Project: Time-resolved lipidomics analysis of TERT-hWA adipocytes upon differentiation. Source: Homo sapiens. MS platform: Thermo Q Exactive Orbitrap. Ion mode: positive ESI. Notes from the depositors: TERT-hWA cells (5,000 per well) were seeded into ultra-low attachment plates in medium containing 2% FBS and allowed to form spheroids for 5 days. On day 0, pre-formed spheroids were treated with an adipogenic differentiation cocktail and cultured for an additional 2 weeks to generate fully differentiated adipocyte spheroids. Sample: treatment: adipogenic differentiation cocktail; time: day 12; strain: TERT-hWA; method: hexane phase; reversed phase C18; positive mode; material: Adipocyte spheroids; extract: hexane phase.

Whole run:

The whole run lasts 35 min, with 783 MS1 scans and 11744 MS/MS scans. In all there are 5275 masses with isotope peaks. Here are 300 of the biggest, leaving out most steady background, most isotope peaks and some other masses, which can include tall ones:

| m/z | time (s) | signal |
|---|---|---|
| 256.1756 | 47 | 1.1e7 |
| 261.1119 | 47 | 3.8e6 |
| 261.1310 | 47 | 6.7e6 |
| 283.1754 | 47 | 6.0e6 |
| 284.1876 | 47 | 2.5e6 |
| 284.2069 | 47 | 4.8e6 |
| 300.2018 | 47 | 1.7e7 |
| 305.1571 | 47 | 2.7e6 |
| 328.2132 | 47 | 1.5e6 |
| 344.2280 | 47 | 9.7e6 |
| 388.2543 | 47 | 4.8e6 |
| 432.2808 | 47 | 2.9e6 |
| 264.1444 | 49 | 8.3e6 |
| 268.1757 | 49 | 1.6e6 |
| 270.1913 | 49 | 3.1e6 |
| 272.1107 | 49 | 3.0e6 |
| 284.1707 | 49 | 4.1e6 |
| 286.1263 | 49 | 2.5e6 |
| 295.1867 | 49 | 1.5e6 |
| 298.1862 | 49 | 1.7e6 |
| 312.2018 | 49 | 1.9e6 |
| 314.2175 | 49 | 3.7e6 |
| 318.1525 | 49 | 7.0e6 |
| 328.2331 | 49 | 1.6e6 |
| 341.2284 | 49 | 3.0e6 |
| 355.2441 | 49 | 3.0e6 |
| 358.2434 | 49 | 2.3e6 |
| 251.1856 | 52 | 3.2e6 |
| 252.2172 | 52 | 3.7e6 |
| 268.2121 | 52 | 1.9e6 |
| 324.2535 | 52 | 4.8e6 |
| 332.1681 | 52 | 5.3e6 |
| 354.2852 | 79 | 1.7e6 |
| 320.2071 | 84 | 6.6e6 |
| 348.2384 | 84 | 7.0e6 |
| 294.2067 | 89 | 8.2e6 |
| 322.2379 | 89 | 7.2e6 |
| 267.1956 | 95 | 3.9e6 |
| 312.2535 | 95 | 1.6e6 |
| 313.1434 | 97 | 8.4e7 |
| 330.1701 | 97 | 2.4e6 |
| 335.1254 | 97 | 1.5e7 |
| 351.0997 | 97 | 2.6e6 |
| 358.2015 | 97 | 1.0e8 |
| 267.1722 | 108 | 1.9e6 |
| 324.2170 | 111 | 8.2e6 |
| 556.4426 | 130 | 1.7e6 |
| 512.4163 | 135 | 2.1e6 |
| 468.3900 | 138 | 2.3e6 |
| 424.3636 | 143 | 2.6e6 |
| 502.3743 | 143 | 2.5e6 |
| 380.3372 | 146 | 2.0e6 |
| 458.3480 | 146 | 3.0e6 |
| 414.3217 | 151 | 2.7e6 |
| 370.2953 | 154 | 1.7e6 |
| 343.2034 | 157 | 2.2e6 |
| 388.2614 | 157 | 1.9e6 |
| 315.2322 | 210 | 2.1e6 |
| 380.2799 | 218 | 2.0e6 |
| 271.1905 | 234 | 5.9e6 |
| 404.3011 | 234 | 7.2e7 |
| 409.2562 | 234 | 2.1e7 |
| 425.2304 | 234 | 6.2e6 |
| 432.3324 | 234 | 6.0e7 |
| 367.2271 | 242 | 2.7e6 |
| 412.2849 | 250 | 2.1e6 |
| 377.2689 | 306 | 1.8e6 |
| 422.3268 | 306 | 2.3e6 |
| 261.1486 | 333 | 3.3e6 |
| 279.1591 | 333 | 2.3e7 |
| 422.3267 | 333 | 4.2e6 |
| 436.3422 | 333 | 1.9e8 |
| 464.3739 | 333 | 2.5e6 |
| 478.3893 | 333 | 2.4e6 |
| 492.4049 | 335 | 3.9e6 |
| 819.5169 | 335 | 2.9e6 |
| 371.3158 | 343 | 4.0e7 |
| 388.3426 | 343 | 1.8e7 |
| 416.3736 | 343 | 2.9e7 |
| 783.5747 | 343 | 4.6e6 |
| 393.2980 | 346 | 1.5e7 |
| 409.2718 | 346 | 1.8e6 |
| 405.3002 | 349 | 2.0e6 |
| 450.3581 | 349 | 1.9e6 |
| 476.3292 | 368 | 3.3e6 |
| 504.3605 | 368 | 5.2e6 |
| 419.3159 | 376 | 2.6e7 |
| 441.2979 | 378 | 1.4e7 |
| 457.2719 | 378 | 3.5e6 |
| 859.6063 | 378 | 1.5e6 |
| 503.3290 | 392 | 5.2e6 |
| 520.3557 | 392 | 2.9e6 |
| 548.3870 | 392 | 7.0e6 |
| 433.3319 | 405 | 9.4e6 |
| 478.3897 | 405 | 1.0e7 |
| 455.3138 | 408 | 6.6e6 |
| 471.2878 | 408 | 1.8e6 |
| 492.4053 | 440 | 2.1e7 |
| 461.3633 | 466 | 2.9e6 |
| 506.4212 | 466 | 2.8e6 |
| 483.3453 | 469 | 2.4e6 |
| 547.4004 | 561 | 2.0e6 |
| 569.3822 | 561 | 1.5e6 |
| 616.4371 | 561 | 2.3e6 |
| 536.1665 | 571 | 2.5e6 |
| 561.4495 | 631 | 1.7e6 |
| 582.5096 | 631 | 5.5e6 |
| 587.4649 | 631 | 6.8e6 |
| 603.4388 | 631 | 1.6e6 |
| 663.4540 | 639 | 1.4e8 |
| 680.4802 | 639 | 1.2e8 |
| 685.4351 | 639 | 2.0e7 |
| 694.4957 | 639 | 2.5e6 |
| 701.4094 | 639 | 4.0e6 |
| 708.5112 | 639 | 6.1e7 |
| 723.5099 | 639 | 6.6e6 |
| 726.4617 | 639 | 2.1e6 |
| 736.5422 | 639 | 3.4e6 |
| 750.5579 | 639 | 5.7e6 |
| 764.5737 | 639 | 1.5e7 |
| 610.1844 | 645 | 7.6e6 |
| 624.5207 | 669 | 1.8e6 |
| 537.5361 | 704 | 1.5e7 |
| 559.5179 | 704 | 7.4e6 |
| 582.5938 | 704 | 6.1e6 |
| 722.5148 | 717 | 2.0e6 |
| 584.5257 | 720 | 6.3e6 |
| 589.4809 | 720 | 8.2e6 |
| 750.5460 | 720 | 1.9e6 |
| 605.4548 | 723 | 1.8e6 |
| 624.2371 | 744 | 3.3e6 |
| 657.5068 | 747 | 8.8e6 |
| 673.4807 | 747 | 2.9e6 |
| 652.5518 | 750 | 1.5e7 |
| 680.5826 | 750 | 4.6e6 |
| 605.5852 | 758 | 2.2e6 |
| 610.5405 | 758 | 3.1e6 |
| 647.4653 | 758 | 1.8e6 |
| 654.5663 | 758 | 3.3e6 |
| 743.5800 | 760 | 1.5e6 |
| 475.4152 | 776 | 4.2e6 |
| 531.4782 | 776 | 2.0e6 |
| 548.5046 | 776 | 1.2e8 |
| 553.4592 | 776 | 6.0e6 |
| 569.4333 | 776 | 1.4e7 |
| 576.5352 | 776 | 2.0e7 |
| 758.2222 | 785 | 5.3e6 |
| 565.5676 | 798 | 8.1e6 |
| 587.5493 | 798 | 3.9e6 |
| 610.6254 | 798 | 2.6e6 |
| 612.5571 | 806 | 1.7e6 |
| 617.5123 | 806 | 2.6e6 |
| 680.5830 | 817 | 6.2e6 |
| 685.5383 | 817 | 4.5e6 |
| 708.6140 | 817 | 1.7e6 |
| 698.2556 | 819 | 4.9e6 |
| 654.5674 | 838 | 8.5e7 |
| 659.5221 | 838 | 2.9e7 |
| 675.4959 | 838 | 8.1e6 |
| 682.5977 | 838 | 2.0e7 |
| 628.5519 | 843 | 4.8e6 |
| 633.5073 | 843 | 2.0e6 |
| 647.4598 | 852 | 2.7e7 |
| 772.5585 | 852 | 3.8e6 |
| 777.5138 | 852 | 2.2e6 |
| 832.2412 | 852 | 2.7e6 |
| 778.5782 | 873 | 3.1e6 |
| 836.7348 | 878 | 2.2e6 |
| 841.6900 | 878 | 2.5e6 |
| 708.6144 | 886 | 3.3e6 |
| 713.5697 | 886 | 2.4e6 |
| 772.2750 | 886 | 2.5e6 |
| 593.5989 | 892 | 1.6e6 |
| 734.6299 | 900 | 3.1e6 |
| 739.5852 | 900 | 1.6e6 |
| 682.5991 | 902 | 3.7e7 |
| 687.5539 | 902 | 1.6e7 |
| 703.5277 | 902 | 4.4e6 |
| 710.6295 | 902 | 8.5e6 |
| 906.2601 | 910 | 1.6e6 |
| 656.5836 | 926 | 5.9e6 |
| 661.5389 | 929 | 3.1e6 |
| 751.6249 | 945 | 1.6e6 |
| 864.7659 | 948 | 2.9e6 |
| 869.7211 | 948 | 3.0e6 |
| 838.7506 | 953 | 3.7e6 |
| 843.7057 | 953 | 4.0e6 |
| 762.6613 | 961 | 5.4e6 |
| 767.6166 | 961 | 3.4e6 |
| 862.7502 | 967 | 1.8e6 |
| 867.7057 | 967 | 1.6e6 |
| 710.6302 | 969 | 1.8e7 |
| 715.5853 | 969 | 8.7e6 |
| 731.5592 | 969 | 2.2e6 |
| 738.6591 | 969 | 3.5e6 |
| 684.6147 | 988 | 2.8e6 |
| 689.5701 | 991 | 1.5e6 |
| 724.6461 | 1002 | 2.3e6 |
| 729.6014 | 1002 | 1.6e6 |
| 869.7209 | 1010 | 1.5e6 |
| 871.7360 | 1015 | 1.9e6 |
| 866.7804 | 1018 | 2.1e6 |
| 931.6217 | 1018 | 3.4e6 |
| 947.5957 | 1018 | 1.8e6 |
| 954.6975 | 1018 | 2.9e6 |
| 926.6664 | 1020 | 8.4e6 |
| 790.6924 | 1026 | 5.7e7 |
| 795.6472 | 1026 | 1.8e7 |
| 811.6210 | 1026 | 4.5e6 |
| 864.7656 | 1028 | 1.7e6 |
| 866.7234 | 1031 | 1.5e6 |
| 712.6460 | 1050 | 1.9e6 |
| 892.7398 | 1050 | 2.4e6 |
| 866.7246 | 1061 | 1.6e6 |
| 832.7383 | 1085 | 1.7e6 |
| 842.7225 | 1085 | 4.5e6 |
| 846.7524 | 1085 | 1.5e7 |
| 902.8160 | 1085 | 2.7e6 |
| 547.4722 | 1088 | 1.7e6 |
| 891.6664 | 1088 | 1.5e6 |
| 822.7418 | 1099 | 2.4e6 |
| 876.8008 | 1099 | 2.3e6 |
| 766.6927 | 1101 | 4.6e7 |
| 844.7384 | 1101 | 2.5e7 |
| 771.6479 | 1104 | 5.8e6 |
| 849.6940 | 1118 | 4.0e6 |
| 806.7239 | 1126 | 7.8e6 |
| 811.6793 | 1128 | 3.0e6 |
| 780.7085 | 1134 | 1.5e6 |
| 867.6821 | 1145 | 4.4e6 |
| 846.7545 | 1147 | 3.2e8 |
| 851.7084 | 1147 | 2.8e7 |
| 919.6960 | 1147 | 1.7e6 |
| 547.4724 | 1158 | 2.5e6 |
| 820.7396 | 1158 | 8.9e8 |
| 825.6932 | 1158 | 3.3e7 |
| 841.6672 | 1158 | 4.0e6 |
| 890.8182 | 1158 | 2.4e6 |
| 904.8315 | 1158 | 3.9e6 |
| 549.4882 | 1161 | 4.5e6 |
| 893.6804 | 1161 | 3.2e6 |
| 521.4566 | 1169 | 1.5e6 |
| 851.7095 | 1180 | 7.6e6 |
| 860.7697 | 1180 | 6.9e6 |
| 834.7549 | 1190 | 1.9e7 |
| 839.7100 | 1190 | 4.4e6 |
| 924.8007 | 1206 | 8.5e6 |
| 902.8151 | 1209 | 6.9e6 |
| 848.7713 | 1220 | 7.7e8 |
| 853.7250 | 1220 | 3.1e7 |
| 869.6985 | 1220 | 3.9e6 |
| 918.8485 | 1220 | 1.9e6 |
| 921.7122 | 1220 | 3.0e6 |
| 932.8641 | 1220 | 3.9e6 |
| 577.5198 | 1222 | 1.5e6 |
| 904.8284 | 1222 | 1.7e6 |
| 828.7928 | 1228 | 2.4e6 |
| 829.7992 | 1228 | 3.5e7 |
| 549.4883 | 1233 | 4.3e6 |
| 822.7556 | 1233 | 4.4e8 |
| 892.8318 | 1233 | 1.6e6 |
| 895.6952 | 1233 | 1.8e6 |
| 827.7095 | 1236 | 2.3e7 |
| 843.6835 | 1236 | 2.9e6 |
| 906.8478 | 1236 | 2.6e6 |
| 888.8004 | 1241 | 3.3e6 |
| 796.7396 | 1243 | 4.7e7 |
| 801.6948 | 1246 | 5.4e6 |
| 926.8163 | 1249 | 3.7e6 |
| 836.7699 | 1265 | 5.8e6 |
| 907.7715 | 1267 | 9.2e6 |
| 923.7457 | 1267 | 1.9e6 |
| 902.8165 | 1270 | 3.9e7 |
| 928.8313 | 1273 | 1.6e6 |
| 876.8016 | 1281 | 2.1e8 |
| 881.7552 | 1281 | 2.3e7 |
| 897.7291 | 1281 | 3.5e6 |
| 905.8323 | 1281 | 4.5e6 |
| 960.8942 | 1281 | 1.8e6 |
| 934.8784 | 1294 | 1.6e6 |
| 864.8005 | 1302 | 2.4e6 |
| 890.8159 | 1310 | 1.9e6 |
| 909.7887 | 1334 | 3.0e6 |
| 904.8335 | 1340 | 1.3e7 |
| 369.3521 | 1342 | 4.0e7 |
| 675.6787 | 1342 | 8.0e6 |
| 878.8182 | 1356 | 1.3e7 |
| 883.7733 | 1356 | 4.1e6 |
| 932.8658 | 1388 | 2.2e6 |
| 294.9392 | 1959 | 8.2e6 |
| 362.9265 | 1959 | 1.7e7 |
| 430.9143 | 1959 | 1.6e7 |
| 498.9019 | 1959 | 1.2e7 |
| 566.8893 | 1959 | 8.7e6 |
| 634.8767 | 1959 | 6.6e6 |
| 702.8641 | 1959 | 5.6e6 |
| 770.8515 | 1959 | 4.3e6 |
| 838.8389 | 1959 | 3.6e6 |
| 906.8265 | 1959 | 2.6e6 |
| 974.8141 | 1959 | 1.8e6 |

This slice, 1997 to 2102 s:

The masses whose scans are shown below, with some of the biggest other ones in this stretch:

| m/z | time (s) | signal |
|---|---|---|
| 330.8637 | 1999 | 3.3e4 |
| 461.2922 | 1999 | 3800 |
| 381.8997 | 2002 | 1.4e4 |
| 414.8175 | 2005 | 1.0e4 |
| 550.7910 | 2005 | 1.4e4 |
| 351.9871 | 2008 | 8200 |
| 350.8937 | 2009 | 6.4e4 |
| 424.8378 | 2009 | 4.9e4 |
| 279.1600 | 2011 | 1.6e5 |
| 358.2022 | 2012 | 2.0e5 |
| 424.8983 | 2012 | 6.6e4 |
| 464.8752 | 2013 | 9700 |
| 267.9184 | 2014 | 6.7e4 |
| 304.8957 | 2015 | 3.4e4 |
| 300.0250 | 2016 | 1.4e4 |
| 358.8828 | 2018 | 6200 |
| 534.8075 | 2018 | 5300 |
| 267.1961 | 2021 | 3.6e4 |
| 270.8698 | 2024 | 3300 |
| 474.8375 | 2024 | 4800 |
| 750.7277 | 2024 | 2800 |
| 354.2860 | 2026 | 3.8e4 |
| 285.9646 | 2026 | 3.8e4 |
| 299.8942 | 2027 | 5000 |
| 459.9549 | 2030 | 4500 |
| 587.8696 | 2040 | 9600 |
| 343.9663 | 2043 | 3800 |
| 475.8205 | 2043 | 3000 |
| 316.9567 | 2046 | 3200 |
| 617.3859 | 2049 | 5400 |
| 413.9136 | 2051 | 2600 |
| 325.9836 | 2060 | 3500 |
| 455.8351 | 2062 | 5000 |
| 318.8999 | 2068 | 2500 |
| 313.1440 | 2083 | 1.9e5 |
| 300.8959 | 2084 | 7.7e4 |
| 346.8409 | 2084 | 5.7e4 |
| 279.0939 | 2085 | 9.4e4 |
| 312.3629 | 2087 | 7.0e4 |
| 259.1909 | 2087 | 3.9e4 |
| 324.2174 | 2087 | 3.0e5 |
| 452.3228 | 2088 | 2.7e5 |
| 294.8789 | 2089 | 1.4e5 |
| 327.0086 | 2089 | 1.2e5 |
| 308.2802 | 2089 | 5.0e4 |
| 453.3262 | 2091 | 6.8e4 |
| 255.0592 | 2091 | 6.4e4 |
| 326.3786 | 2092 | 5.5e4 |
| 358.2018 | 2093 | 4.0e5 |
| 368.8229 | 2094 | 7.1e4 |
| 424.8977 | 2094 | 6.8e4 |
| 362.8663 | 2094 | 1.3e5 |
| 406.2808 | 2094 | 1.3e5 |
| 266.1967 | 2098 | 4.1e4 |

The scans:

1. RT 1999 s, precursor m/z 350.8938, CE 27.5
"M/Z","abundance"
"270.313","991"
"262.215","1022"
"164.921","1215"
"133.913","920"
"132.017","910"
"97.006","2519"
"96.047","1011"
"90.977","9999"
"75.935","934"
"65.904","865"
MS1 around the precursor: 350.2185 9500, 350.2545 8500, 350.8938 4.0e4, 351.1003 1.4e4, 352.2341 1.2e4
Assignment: Reads as inorganic or metal-containing ion.

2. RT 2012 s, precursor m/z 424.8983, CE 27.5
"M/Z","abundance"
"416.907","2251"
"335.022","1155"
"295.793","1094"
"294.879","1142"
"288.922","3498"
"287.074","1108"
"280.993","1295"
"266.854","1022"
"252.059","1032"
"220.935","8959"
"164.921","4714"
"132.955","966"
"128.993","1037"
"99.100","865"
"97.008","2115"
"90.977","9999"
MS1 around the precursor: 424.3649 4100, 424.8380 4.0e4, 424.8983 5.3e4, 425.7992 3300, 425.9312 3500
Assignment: Reads as inorganic or metal-containing ion. A better scan would help confirm this.

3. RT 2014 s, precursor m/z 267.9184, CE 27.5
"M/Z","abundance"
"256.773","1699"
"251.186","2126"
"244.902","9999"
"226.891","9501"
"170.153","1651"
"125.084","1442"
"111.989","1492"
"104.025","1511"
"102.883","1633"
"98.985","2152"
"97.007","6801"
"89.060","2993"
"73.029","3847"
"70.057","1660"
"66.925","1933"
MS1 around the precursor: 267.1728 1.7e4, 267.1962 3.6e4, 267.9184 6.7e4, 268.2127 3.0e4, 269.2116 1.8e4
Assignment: Reads as inorganic or metal-containing ion. A better scan would help confirm this. The spectrum may be mixed.

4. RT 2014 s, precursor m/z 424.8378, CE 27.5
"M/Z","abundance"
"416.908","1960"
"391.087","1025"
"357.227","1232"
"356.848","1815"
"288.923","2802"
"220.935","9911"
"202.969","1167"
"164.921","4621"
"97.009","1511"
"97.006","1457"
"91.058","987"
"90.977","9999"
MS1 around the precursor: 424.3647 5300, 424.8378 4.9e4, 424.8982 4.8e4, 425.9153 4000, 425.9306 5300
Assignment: Reads as inorganic or metal-containing ion. The spectrum may be mixed.

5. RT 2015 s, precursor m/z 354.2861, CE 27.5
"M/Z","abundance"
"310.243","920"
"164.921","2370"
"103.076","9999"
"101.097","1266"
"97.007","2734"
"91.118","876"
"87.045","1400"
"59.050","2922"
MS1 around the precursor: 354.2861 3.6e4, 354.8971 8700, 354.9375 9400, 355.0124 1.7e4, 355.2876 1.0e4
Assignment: [M+NH4]+ of C17H36O6; best candidate, uncertain: CCCCOCCOCCOCOCCOCCOCCCC. A better scan would help confirm this.
Ranked candidates for C17H36O6 [M+NH4]+:
- CCCCOCCOCCOCOCCOCCOCCCC, p=56%
- none of these, p=44%

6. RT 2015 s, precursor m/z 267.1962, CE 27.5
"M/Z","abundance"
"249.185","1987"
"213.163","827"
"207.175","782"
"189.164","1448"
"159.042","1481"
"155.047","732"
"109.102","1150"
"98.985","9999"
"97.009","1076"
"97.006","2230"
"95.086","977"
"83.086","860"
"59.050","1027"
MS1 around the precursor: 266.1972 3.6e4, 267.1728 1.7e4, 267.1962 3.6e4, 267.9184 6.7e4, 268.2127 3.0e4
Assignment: Assigned ions: 249.185 C16H25O2+, 189.164 C14H21+, 109.102 C8H13+, 95.086 C7H11+, 83.086 C6H11+, 59.050 C3H7O+. C16H27O3+; most likely C16H26O3 as [M+H]+. No structure assigned. Some main peaks are unassigned, so the spectrum may be mixed. The spectrum may be mixed.

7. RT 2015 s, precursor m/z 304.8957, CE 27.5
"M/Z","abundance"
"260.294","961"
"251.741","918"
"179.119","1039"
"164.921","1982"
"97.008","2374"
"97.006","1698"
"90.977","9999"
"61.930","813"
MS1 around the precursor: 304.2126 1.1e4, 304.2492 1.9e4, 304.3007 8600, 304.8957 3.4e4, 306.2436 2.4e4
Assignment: Reads as inorganic or metal-containing ion. A better scan would help confirm this.

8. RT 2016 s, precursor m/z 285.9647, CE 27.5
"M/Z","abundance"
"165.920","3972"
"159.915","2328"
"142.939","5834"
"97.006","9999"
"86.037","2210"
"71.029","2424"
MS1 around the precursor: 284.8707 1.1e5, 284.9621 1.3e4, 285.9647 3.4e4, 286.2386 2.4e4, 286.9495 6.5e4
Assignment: Reads as inorganic or metal-containing ion. A better scan would help confirm this. The spectrum may be mixed.

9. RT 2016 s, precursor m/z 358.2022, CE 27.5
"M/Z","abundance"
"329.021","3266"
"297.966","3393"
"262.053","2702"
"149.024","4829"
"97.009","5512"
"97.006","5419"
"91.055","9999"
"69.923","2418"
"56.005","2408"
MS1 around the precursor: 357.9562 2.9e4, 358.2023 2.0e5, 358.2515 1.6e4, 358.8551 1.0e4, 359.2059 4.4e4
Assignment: Tentative composition C21H28NO4+. A better scan would help confirm this. Some main peaks are unassigned, so the spectrum may be mixed.

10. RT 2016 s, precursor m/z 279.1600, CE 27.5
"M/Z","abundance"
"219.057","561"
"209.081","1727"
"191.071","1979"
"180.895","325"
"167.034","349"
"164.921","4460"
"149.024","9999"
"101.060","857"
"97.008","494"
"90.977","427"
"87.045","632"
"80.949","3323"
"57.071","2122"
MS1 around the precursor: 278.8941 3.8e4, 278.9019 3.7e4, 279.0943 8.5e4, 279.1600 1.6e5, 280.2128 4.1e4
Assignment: Assigned product ions: 209.081 C11H13O4+, 191.071 C11H11O3+, 149.024 C8H5O3+, 57.071 C4H9+. Tentative composition C16H23O4+. Likely class: Benzene and substituted derivatives. The spectrum may be mixed.
Ranked candidates for C16H22O4 [M+H]+:
- Diisobutyl phthalate, CC(C)COC(=O)c1ccccc1C(=O)OCC(C)C, p=17%
- O=C1CCC2(CC1)OOC1(O2)C2CC3CC(C2)CC1C3, p=5%
- none of these, p=78%

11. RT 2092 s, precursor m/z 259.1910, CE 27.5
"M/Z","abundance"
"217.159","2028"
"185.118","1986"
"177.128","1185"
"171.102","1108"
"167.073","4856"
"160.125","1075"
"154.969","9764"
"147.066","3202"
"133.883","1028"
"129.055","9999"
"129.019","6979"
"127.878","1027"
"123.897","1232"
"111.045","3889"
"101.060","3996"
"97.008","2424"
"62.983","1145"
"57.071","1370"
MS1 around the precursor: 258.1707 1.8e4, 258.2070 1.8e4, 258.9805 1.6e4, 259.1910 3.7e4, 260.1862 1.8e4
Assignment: Assigned product ions: 185.118 C10H17O3+, 147.066 C6H11O4+, 129.055 C6H9O3+, 111.045 C6H7O2+, 101.060 C5H9O2+, 57.071 C4H9+. C14H27O4+; most likely C14H26O4 as [M+H]+. No structure assigned. The spectrum may be mixed.

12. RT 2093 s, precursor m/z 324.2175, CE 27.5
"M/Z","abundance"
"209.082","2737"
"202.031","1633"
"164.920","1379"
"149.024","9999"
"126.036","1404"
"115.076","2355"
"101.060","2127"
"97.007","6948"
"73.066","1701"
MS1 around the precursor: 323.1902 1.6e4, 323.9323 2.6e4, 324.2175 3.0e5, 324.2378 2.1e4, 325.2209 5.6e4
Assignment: Peaks explained: 209.082 C11H13O4+, 149.024 C8H5O3+, 115.076 C6H11O2+, 101.060 C5H9O2+, 73.066 C4H9O+. [M+NH4]+ of C18H26O4; probably Dipentyl phthalate, CCCCCOC(=O)c1ccccc1C(=O)OCCCCC or a near isomer. Likely class: Benzene and substituted derivatives.
Ranked candidates for C18H26O4 [M+NH4]+:
- Dipentyl phthalate, CCCCCOC(=O)c1ccccc1C(=O)OCCCCC, p=31%
- Diisopentyl phthalate, CC(C)CCOC(=O)c1ccccc1C(=O)OCCC(C)C, p=4%
- CC(C)CCCOC(=O)c1ccccc1C(=O)OCC(C)C, p=4%
- none of these, p=61%

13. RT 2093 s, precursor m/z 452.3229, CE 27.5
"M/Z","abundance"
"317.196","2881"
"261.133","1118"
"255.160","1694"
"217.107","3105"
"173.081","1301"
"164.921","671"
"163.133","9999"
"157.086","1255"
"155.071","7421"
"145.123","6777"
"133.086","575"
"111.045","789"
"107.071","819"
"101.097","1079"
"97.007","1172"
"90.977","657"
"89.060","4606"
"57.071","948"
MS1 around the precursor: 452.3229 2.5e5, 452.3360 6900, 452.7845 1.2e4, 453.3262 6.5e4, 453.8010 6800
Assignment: Assigned product ions: 163.133 C8H19O3+, 155.071 C8H11O3+, 145.123 C8H17O2+, 89.060 C4H9O2+. [M+NH4]+ of C22H42O8; best candidate, uncertain: Bis[2-(2-butoxyethoxy)ethyl] hexandioate, CCCCOCCOCCOC(=O)CCCCC(=O)OCCOCCOCCCC.
Ranked candidates for C22H42O8 [M+NH4]+:
- Bis[2-(2-butoxyethoxy)ethyl] hexandioate, CCCCOCCOCCOC(=O)CCCCC(=O)OCCOCCOCCCC, p=69%
- none of these, p=31%

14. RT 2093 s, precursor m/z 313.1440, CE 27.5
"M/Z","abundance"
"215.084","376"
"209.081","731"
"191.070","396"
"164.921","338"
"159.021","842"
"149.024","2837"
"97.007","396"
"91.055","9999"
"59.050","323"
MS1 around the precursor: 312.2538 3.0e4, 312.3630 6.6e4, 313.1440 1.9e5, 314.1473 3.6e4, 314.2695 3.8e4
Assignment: Peaks explained: 209.081 C11H13O4+, 149.024 C8H5O3+, 91.055 C7H7+. [M+H]+ of C19H20O4; probably Benzyl butyl phthalate, CCCCOC(=O)c1ccccc1C(=O)OCc1ccccc1 or a near isomer. Likely class: Benzene and substituted derivatives.

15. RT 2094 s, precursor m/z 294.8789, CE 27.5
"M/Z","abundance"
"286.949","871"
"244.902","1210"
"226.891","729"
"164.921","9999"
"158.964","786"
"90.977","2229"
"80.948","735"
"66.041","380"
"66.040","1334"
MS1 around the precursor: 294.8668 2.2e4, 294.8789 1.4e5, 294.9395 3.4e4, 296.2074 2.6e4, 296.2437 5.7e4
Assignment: Reads as inorganic or metal-containing ion.

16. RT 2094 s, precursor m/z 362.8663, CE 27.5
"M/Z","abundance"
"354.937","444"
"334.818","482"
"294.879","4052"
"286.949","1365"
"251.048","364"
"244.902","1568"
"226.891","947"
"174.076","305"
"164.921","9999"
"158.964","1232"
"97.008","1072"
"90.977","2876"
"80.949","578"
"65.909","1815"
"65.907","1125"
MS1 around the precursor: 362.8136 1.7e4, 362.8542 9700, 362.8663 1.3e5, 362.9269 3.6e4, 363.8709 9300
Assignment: Reads as inorganic or metal-containing ion.

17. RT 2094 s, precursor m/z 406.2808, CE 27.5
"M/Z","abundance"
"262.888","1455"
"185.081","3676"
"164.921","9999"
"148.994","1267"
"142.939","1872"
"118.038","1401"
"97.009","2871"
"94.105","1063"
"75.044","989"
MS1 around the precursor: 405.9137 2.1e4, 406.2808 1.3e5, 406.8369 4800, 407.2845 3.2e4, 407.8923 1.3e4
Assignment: Tentative composition C20H40NO7+. This spectrum alone may not be enough to confirm it. Some main peaks are unassigned, so the spectrum may be mixed.

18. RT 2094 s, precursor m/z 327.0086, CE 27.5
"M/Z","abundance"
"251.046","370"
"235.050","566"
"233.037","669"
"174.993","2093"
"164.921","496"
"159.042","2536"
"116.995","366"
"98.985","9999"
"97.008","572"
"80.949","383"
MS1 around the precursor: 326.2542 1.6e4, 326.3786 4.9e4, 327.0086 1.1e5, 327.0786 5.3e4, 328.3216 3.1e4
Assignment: Tentative composition C9H19Cl3O4P+.

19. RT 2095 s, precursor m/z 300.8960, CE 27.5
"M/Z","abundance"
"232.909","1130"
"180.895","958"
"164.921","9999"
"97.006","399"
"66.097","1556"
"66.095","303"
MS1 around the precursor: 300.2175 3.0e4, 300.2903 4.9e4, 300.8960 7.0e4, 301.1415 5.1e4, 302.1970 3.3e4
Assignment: Reads as inorganic or metal-containing ion. The spectrum may be mixed.

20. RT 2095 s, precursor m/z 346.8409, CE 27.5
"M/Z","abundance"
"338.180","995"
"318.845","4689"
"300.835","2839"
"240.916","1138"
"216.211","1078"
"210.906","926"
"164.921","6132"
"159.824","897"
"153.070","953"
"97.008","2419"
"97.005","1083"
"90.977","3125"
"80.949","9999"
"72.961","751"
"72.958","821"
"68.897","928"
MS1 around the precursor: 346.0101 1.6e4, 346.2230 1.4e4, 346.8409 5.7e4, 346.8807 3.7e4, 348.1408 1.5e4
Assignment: Reads as inorganic or metal-containing ion.

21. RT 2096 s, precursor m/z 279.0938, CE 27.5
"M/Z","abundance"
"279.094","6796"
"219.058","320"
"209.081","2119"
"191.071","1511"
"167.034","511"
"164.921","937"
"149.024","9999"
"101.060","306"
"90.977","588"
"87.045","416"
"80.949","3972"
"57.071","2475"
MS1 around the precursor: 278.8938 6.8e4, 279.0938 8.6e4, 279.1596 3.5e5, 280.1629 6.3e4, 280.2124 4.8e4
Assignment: Tentative composition C18H16OP+. Some main peaks are unassigned, so the spectrum may be mixed. The spectrum may be mixed.

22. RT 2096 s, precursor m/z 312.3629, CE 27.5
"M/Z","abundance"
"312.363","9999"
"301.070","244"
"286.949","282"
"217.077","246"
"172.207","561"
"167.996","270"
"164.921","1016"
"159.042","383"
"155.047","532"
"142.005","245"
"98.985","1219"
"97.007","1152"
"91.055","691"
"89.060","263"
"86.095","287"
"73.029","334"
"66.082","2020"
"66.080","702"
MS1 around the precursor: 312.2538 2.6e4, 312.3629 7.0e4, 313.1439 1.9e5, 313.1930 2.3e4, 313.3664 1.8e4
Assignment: Small ions: 172.207 C11H26N+, 91.055 C7H7+, 89.060 C4H9O2+, 73.029 C3H5O2+. Possible markers: 91.055 (benzyl or tropylium). The spectrum may be mixed.

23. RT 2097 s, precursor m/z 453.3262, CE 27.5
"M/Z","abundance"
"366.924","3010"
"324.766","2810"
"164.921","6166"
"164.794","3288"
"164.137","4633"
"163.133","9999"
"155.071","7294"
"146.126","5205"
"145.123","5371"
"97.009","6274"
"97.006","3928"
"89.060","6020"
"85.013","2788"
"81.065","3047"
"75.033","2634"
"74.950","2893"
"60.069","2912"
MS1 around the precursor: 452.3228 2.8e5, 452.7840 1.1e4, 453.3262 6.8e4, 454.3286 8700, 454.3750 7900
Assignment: Composition C22H46NO8+; not identified further. What was isolated is the M+1 isotope of that ion.

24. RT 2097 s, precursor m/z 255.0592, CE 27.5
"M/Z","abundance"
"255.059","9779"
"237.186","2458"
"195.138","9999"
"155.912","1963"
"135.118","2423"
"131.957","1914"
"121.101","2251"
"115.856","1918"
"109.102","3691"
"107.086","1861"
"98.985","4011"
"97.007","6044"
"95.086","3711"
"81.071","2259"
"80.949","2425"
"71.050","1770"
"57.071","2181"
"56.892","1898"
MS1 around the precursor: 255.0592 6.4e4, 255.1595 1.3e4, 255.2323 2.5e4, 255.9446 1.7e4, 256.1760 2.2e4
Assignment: Small ions: 71.050 C4H7O+.

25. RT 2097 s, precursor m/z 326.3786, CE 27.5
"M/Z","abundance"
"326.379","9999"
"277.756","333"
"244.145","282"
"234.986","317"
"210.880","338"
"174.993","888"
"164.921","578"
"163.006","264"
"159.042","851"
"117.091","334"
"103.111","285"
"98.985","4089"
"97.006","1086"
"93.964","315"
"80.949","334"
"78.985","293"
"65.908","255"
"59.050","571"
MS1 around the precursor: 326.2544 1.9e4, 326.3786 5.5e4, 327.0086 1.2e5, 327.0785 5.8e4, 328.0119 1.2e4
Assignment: Small ions: 117.091 C6H13O2+, 59.050 C3H7O+. The spectrum may be mixed.

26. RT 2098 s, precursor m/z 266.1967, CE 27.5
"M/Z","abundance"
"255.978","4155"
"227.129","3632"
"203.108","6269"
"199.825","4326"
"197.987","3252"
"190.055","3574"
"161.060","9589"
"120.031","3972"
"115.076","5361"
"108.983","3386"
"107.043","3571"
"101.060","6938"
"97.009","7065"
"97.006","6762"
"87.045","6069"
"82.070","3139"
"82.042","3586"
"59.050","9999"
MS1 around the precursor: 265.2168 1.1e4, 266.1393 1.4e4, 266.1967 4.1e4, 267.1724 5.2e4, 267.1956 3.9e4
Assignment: Tentative composition C12H28NO5+. Some main peaks are unassigned, so the spectrum may be mixed. The spectrum may be mixed.

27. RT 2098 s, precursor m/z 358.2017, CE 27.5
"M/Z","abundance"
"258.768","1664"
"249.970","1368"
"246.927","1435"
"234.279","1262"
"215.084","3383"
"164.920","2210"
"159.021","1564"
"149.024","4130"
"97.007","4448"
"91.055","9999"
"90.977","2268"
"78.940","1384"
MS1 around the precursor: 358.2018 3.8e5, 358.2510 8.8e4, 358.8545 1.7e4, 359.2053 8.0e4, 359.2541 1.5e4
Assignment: Fragment formulas: 149.024 C8H5O3+, 91.055 C7H7+. Tentative composition C21H28NO4+. Some main peaks are unassigned, so the spectrum may be mixed.

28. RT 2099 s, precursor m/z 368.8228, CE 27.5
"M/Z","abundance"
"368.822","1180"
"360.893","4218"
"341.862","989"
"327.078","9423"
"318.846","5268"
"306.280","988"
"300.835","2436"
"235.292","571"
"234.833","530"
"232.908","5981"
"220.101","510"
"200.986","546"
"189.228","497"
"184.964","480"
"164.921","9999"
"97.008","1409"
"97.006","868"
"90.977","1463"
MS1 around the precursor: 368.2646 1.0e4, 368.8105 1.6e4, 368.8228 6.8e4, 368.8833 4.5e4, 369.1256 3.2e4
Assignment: Reads as inorganic or metal-containing ion. The spectrum may be mixed.

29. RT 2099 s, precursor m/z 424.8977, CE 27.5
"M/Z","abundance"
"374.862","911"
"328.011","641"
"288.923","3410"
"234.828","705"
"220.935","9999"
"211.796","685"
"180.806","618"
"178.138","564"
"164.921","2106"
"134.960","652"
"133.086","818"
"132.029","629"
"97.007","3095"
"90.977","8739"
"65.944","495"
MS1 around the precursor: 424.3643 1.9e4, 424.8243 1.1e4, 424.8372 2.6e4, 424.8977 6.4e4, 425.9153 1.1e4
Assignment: Reads as inorganic or metal-containing ion. A better scan would help confirm this.

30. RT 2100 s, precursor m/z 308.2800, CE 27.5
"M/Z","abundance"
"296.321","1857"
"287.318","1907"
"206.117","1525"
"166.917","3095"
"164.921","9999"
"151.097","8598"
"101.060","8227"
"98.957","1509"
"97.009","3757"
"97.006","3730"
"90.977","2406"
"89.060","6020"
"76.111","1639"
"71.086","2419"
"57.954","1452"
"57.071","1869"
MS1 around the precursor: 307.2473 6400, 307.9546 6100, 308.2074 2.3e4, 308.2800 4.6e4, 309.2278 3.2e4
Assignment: Tentative composition C16H38NO4+. This spectrum alone may not be enough to confirm it. Some main peaks are unassigned, so the spectrum may be mixed. The spectrum may be mixed.

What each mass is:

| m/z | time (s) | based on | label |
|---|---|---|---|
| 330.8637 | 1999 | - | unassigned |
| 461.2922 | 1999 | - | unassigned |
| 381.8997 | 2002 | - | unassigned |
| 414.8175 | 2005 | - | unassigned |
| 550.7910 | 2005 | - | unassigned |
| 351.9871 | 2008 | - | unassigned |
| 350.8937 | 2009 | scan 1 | probably an inorganic or metal-containing ion |
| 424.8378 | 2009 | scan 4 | probably an inorganic or metal-containing ion |
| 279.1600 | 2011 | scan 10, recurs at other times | tentatively C16H23O4+ (the spectrum may be mixed) (perhaps background, or a peak's tail) |
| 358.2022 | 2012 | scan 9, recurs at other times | tentatively C21H28NO4+ (the spectrum may be mixed) (perhaps background, or a peak's tail) |
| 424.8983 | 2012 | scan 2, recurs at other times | probably an inorganic or metal-containing ion (perhaps background, or a peak's tail) |
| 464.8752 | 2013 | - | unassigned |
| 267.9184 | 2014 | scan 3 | probably an inorganic or metal-containing ion |
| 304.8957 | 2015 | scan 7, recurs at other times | probably an inorganic or metal-containing ion (perhaps background, or a peak's tail) |
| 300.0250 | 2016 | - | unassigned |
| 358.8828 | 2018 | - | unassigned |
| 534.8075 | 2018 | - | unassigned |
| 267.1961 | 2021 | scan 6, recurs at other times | probably C16H26O3 [M+H]+ (the spectrum may be mixed) (perhaps background, or a peak's tail) |
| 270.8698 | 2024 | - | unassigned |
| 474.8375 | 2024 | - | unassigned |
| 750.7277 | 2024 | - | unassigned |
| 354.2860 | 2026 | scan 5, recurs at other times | tentatively CCCCOCCOCCOCOCCOCCOCCCC, C17H36O6 [M+NH4]+, usually a lab contaminant (perhaps background, or a peak's tail) |
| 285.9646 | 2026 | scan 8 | probably an inorganic or metal-containing ion |
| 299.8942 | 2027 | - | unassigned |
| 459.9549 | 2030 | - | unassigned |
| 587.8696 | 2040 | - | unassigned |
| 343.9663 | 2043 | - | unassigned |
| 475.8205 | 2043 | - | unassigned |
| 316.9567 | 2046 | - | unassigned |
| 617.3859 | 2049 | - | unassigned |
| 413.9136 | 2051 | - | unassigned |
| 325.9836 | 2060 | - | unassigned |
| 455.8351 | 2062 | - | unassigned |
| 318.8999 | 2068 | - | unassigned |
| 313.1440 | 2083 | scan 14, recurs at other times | likely Benzyl butyl phthalate or an isomer, C19H20O4 [M+H]+, usually a lab contaminant (perhaps background, or a peak's tail) |
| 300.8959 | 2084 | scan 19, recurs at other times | probably an inorganic or metal-containing ion (perhaps background, or a peak's tail) |
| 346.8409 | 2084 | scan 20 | probably an inorganic or metal-containing ion |
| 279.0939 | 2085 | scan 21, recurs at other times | tentatively C18H16OP+ (the spectrum may be mixed) (perhaps background, or a peak's tail) |
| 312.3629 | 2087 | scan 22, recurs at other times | unassigned (perhaps background, or a peak's tail) |
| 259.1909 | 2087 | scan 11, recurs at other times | probably C14H26O4 [M+H]+ (the spectrum may be mixed) (perhaps background, or a peak's tail) |
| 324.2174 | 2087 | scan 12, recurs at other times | likely Dipentyl phthalate or an isomer, C18H26O4 [M+NH4]+, usually a lab contaminant (perhaps background, or a peak's tail) |
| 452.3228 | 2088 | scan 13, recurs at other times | tentatively Bis[2-(2-butoxyethoxy)ethyl] hexandioate, C22H42O8 [M+NH4]+, usually a lab contaminant (perhaps background, or a peak's tail) |
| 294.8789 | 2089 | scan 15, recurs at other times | probably an inorganic or metal-containing ion (perhaps background, or a peak's tail) |
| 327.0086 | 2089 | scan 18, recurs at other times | tentatively C9H19Cl3O4P+ (perhaps background, or a peak's tail) |
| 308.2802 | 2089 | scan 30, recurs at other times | tentatively C16H38NO4+ (the spectrum may be mixed) (perhaps background, or a peak's tail) |
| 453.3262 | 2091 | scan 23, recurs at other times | perhaps an isotope peak of C22H46NO8+ (perhaps background, or a peak's tail) |
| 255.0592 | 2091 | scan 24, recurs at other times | unassigned (perhaps background, or a peak's tail) |
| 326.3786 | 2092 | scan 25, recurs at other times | unassigned (perhaps background, or a peak's tail) |
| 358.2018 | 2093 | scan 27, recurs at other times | tentatively C21H28NO4+ (the spectrum may be mixed) (perhaps background, or a peak's tail) |
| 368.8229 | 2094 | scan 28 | probably an inorganic or metal-containing ion |
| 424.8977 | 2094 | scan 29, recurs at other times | probably an inorganic or metal-containing ion (perhaps background, or a peak's tail) |
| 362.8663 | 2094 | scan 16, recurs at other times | probably an inorganic or metal-containing ion (perhaps background, or a peak's tail) |
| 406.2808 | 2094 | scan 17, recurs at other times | tentatively C20H40NO7+ (the spectrum may be mixed) (perhaps background, or a peak's tail) |
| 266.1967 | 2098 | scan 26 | tentatively C12H28NO5+ (the spectrum may be mixed) |